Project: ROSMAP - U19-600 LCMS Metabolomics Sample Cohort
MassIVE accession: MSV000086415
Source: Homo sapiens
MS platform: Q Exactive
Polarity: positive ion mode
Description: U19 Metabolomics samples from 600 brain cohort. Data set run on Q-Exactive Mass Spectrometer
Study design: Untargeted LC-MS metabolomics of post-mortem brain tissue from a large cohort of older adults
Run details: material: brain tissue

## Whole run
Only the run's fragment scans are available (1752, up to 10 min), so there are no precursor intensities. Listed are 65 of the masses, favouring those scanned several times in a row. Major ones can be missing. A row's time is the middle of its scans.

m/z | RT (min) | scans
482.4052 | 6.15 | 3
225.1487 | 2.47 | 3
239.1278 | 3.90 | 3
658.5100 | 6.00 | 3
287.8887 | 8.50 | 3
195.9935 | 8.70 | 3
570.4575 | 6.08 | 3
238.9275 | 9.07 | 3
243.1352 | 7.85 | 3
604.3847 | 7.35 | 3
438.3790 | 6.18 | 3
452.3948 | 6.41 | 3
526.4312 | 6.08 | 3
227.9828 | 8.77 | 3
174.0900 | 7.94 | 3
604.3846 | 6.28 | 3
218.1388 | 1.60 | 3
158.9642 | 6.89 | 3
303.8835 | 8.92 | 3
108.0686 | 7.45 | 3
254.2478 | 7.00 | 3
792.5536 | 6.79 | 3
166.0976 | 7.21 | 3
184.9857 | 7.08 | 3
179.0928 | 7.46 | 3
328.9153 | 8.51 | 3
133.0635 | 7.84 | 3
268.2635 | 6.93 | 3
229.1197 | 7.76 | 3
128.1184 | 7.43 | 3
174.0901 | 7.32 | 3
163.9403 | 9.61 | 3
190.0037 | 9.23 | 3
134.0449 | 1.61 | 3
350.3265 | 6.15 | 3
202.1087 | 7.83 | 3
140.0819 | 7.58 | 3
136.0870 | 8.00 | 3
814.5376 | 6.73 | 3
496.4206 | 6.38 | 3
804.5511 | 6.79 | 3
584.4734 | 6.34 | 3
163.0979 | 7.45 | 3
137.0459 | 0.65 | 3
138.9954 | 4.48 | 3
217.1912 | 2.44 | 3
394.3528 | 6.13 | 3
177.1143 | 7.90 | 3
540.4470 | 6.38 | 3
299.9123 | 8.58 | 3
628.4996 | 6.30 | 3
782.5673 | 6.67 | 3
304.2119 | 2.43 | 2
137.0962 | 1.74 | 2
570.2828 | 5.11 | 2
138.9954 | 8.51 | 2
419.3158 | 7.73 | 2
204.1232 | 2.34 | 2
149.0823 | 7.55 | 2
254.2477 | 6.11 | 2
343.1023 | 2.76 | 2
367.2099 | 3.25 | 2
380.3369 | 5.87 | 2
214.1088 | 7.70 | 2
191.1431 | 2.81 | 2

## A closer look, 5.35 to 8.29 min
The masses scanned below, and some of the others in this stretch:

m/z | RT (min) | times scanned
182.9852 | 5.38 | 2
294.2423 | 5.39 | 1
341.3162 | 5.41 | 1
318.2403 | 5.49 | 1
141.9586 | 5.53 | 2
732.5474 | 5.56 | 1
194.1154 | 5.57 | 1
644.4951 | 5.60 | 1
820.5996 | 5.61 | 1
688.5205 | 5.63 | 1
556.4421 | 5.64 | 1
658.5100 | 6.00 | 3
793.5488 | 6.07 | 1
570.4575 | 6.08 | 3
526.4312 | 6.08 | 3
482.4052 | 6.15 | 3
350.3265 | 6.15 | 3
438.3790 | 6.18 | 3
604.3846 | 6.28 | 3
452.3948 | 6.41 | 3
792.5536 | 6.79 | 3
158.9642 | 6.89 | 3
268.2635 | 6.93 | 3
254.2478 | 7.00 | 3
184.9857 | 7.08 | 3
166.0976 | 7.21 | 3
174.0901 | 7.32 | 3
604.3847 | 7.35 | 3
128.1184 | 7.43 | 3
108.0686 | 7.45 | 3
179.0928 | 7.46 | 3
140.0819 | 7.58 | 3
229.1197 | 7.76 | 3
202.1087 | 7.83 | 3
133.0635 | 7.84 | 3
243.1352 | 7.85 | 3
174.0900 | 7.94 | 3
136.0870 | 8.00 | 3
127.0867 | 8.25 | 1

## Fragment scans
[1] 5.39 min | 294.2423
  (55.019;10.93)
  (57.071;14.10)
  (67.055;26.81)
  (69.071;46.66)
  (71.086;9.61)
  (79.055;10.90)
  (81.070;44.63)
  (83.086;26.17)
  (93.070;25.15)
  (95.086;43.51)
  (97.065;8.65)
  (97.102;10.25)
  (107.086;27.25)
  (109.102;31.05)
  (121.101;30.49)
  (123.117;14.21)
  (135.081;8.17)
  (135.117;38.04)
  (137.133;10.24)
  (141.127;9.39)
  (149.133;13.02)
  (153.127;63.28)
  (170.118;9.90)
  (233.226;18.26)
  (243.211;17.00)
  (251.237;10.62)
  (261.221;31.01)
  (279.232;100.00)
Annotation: Tentative composition C18H32NO2+.
Peaks:
- 55.019 = C3H3O+
- 57.071 = C4H9+
- 67.055 = C5H7+
- 69.071 = C5H9+
- 71.086 = C5H11+
- 79.055 = C6H7+
- 81.070 = C6H9+
- 83.086 = C6H11+
- 93.070 = C7H9+
- 95.086 = C7H11+ loss of C11H21NO2
- 97.065 = C6H9O+ loss of C12H23NO
- 97.102 = C7H13+ loss of C11H19NO2
- 107.086 = C8H11+ loss of C10H21NO2
- 109.102 = C8H13+ loss of C10H19NO2
- 121.101 = C9H13+ loss of C9H19NO2
- 123.117 = C9H15+ loss of C9H17NO2
- 135.081 = C9H11O+ loss of C9H21NO
- 135.117 = C10H15+ loss of C8H17NO2
- 137.133 = C10H17+ loss of C8H15NO2
- 141.127 = C9H17O+ loss of C9H15NO
- 149.133 = C11H17+ loss of C7H15NO2
- 153.127 = C10H17O+ loss of C8H15NO
- 170.118 = C9H16NO2+ loss of C9H16
- 233.226 = C17H29+ loss of CH3NO2
- 251.237 = C17H31O+ loss of HNCO

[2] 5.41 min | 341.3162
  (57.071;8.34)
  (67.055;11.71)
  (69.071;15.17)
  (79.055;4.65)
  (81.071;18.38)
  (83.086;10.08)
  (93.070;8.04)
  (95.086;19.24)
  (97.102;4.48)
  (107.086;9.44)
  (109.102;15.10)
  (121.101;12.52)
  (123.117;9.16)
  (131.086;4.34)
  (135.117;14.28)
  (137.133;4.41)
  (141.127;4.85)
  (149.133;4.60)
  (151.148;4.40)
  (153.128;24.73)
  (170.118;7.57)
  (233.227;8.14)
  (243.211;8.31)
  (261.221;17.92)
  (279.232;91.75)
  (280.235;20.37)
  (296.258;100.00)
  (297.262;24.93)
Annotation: Tentative composition C20H41N2O2+. This scan alone may not settle the call.
Chance of each structure for C20H40N2O2 [M+H]+:
- 20% CC(C)CCC(CC(=O)NCCCN(C)C)C1CCOC(C)(C)C1
- 80% something else
Peaks:
- 57.071 = C4H9+
- 67.055 = C5H7+
- 69.071 = C5H9+
- 79.055 = C6H7+
- 81.071 = C6H9+
- 83.086 = C6H11+
- 93.070 = C7H9+
- 95.086 = C7H11+
- 97.102 = C7H13+
- 107.086 = C8H11+
- 109.102 = C8H13+
- 121.101 = C9H13+
- 123.117 = C9H15+
- 131.086 = C10H11+
- 135.117 = C10H15+
- 137.133 = C10H17+
- 141.127 = C9H17O+
- 149.133 = C11H17+
- 151.148 = C11H19+ loss of C9H22N2O2
- 153.128 = C10H17O+ loss of C10H24N2O
- 170.118 = C9H16NO2+ loss of C11H25N
- 233.227 = C17H29+
- 296.258 = C18H34NO2+ loss of C2H7N

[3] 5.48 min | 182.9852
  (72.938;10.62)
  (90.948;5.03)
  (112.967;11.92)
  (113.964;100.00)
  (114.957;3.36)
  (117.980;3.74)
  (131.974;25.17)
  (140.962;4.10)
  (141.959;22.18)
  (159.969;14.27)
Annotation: Reads as inorganic or metal-containing ion.

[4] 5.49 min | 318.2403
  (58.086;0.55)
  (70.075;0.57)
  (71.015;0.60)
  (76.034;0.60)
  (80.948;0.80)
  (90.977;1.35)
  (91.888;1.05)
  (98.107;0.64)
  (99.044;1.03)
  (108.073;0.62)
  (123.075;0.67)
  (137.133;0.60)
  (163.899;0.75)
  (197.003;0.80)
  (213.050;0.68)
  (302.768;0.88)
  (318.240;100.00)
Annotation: Ion formula C18H33NNaO2+; adduct and structure open. This ion alone may not settle the call.

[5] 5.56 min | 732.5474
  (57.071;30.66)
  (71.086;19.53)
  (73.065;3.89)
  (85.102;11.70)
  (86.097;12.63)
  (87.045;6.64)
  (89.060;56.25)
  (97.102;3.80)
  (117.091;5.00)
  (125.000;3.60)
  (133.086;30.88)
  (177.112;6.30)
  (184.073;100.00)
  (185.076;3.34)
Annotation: By mass alone: 133.086 C6H13O3+, 89.060 C4H9O2+, 87.045 C4H7O2+, 86.097 C5H12N+, 85.102 C6H13+. Commonly read as 133.086 (polyethylene glycol unit), 89.060 (polyethylene glycol unit), though other structures fit. No confident formula. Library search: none.

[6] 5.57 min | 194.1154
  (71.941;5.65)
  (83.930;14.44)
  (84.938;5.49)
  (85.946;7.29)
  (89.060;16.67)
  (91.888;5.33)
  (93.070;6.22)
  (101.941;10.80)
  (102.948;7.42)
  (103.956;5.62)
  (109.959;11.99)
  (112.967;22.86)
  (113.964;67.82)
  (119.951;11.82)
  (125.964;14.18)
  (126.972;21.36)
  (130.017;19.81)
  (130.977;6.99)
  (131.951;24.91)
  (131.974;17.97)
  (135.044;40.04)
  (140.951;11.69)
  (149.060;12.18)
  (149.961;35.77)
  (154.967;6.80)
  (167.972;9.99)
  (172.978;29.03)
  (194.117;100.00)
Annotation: Reads as inorganic or metal-containing ion. This scan alone may not settle the call.

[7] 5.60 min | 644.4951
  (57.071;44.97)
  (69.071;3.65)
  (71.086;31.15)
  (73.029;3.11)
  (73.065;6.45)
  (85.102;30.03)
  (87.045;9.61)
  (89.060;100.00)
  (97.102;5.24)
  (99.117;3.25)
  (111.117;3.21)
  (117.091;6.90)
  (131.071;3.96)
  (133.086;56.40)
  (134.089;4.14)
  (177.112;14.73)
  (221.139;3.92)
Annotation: Tentatively CCCCCCCCCCCCOCCOCCOCCOCCOCCOCCOCCOCCOCCOCCO or a related isomer (C32H66O11, [M+NH4]+).
Peaks:
- 57.071 = C4H9+
- 71.086 = C5H11+
- 73.065 = C4H9O+
- 85.102 = C6H13+
- 87.045 = C4H7O2+
- 89.060 = C4H9O2+
- 97.102 = C7H13+
- 117.091 = C6H13O2+
- 133.086 = C6H13O3+
- 177.112 = C8H17O4+

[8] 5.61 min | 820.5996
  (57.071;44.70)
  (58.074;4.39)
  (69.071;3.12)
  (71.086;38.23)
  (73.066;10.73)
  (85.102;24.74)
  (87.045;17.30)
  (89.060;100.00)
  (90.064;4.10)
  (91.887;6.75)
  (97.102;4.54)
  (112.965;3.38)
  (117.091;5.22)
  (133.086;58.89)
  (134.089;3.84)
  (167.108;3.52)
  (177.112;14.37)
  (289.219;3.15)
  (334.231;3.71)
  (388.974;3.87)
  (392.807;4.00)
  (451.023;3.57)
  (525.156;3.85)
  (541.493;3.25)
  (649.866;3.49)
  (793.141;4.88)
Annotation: C40H86NO15+; most likely C40H82O15 as [M+NH4]+. No structure assigned.
Peaks:
- 57.071 = C4H9+
- 71.086 = C5H11+
- 73.066 = C4H9O+
- 85.102 = C6H13+
- 87.045 = C4H7O2+
- 89.060 = C4H9O2+
- 97.102 = C7H13+
- 117.091 = C6H13O2+
- 133.086 = C6H13O3+
- 177.112 = C8H17O4+

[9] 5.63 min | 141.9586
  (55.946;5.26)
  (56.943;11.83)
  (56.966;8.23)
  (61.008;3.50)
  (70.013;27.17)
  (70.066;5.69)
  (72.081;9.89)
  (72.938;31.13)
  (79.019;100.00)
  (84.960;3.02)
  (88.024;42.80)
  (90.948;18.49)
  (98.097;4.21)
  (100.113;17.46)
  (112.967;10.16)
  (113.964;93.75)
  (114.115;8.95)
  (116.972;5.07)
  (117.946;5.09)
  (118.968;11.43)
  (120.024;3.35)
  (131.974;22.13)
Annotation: Probably not a sample metabolite as such: iron adduct ion, FeC3H4NO2+. This scan alone may not settle the call.

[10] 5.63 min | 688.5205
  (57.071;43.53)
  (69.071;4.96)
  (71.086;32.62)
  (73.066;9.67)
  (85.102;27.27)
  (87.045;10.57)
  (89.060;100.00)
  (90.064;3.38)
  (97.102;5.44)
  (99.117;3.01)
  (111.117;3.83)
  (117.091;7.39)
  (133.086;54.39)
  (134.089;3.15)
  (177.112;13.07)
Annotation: Tentatively CCCCCCCCCCCCOCCOCCOCCOCCOCCOCCOCCOCCOCCOCCOCCO or a related isomer (C34H70O12, [M+NH4]+).
Peaks:
- 57.071 = C4H9+
- 69.071 = C5H9+
- 71.086 = C5H11+
- 73.066 = C4H9O+
- 85.102 = C6H13+
- 87.045 = C4H7O2+
- 89.060 = C4H9O2+
- 97.102 = C7H13+
- 117.091 = C6H13O2+
- 133.086 = C6H13O3+
- 177.112 = C8H17O4+

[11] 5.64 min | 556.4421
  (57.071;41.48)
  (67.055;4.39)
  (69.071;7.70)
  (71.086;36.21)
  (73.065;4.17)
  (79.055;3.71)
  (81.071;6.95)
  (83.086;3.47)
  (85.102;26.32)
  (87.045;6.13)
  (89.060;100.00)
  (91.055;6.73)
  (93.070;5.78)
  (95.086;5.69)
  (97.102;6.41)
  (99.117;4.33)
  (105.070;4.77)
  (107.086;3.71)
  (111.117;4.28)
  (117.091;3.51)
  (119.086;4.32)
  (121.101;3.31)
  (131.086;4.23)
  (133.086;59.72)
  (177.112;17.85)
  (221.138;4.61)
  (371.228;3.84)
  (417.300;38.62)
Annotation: Tentatively Octaethylene glycol monododecyl ether, CCCCCCCCCCCCOCCOCCOCCOCCOCCOCCOCCOCCO or a related isomer (C28H58O9, [M+NH4]+).
Chance of each structure for C28H58O9 [M+NH4]+:
- 42% Octaethylene glycol monododecyl ether, CCCCCCCCCCCCOCCOCCOCCOCCOCCOCCOCCOCCO
- 58% something else
Peaks:
- 57.071 = C4H9+
- 67.055 = C5H7+
- 69.071 = C5H9+
- 71.086 = C5H11+
- 73.065 = C4H9O+
- 81.071 = C6H9+
- 85.102 = C6H13+
- 87.045 = C4H7O2+
- 89.060 = C4H9O2+
- 91.055 = C7H7+
- 93.070 = C7H9+
- 95.086 = C7H11+
- 97.102 = C7H13+
- 99.117 = C7H15+
- 105.070 = C8H9+
- 111.117 = C8H15+
- 119.086 = C9H11+
- 131.086 = C10H11+
- 133.086 = C6H13O3+
- 177.112 = C8H17O4+
- 221.138 = C10H21O5+

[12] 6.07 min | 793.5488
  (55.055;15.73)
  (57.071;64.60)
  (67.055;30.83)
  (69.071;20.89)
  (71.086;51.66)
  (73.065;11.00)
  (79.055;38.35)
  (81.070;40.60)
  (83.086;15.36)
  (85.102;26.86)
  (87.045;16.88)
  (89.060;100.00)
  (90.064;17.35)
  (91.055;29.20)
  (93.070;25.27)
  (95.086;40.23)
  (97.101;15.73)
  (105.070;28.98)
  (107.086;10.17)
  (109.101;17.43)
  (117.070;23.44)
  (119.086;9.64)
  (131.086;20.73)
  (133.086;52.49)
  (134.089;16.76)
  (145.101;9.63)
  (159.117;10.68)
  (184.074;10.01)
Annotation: By mass alone: 159.117 C12H15+, 133.086 C6H13O3+, 131.086 C10H11+, 119.086 C9H11+, 117.070 C9H9+, 109.101 C8H13+, 107.086 C8H11+, 105.070 C8H9+, 97.101 C7H13+, 95.086 C7H11+, 93.070 C7H9+, 91.055 C7H7+, 89.060 C4H9O2+, 87.045 C4H7O2+, 85.102 C6H13+, 83.086 C6H11+, 81.070 C6H9+, 79.055 C6H7+, 73.065 C4H9O+. Commonly read as 133.086 (polyethylene glycol unit), 91.055 (benzyl or tropylium), 89.060 (polyethylene glycol unit), though other structures fit. No confident formula. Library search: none.

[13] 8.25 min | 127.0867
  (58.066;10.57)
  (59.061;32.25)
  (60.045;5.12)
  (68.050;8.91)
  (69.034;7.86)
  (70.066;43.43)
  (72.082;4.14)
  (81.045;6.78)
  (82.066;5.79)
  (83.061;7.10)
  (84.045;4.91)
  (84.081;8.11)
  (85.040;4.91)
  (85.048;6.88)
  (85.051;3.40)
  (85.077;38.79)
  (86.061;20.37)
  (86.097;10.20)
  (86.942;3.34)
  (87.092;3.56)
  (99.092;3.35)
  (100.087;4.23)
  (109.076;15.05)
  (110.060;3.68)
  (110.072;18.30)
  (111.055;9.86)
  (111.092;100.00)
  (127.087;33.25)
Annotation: C6H11N2O+; most likely C6H10N2O as [M+H]+. No structure assigned.
Peaks:
- 58.066 = C3H8N+ loss of C3H3NO
- 59.061 = C2H7N2+ loss of C4H4O
- 60.045 = C2H6NO+ loss of C4H5N
- 68.050 = C4H6N+ loss of C2H5NO
- 69.034 = C4H5O+ loss of C2H6N2
- 70.066 = C4H8N+ loss of C2H3NO
- 72.082 = C4H10N+ loss of C2HNO
- 81.045 = C4H5N2+ loss of C2H6O
- 82.066 = C5H8N+ loss of CH3NO
- 83.061 = C4H7N2+ loss of C2H4O
- 84.045 = C4H6NO+ loss of C2H5N
- 84.081 = C5H10N+ loss of HNCO
- 85.040 = C3H5N2O+ loss of C3H6
- 85.077 = C4H9N2+ loss of C2H2O
- 86.061 = C4H8NO+ loss of C2H3N
- 109.076 = C6H9N2+ loss of H2O
- 111.055 = C5H7N2O+ loss of CH4
- 127.087 = precursor

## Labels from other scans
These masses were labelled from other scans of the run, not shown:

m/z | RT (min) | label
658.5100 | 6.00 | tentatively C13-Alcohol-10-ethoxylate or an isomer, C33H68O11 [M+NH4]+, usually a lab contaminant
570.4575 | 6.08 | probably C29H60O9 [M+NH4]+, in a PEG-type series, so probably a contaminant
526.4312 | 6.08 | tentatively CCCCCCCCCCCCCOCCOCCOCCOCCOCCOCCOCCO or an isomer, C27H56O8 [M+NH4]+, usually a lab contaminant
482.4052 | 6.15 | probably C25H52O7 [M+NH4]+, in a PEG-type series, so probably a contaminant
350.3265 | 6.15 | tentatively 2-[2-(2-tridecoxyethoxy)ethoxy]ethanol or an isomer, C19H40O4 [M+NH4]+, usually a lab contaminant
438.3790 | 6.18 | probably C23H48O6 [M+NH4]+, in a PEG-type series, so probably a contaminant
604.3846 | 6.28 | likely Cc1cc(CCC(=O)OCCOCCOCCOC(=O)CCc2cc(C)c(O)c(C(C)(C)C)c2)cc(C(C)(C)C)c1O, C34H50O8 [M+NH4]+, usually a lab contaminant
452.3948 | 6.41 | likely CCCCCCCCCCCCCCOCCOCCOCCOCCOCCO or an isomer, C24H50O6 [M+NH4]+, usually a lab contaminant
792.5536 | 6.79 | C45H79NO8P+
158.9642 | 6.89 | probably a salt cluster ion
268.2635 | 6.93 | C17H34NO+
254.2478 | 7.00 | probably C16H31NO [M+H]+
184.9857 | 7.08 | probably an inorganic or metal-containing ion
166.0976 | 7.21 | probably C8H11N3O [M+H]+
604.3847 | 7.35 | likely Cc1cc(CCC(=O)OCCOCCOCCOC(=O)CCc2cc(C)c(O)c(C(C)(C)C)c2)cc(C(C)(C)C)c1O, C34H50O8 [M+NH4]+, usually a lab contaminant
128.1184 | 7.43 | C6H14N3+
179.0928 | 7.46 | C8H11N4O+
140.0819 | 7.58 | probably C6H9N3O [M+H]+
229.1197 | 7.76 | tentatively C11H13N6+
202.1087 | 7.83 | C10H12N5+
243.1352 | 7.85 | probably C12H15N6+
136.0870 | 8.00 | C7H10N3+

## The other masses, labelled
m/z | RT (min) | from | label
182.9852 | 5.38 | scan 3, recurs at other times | probably an inorganic or metal-containing ion (perhaps background, or a peak's tail)
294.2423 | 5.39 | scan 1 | tentatively C18H32NO2+
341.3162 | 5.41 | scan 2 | tentatively C20H41N2O2+
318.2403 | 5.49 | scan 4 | probably C18H33NNaO2+
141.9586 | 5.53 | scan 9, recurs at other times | probably an iron adduct ion (perhaps background, or a peak's tail)
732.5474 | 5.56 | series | likely an ethoxylated polymer, in a series 44.026 Da apart in neutral mass
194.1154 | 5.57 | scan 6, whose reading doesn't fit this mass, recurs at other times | unknown (perhaps background, or a peak's tail)
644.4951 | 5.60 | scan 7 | tentatively CCCCCCCCCCCCOCCOCCOCCOCCOCCOCCOCCOCCOCCOCCO or an isomer, C32H66O11 [M+NH4]+, usually a lab contaminant
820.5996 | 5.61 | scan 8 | probably C40H82O15 [M+NH4]+, in a PEG-type series, so probably a contaminant
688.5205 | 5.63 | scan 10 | tentatively CCCCCCCCCCCCOCCOCCOCCOCCOCCOCCOCCOCCOCCOCCOCCO or an isomer, C34H70O12 [M+NH4]+, usually a lab contaminant
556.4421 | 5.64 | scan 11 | tentatively Octaethylene glycol monododecyl ether or an isomer, C28H58O9 [M+NH4]+, usually a lab contaminant
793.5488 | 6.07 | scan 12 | unknown
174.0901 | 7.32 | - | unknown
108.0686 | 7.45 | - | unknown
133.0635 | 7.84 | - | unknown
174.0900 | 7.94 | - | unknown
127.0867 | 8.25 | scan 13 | probably C6H10N2O [M+H]+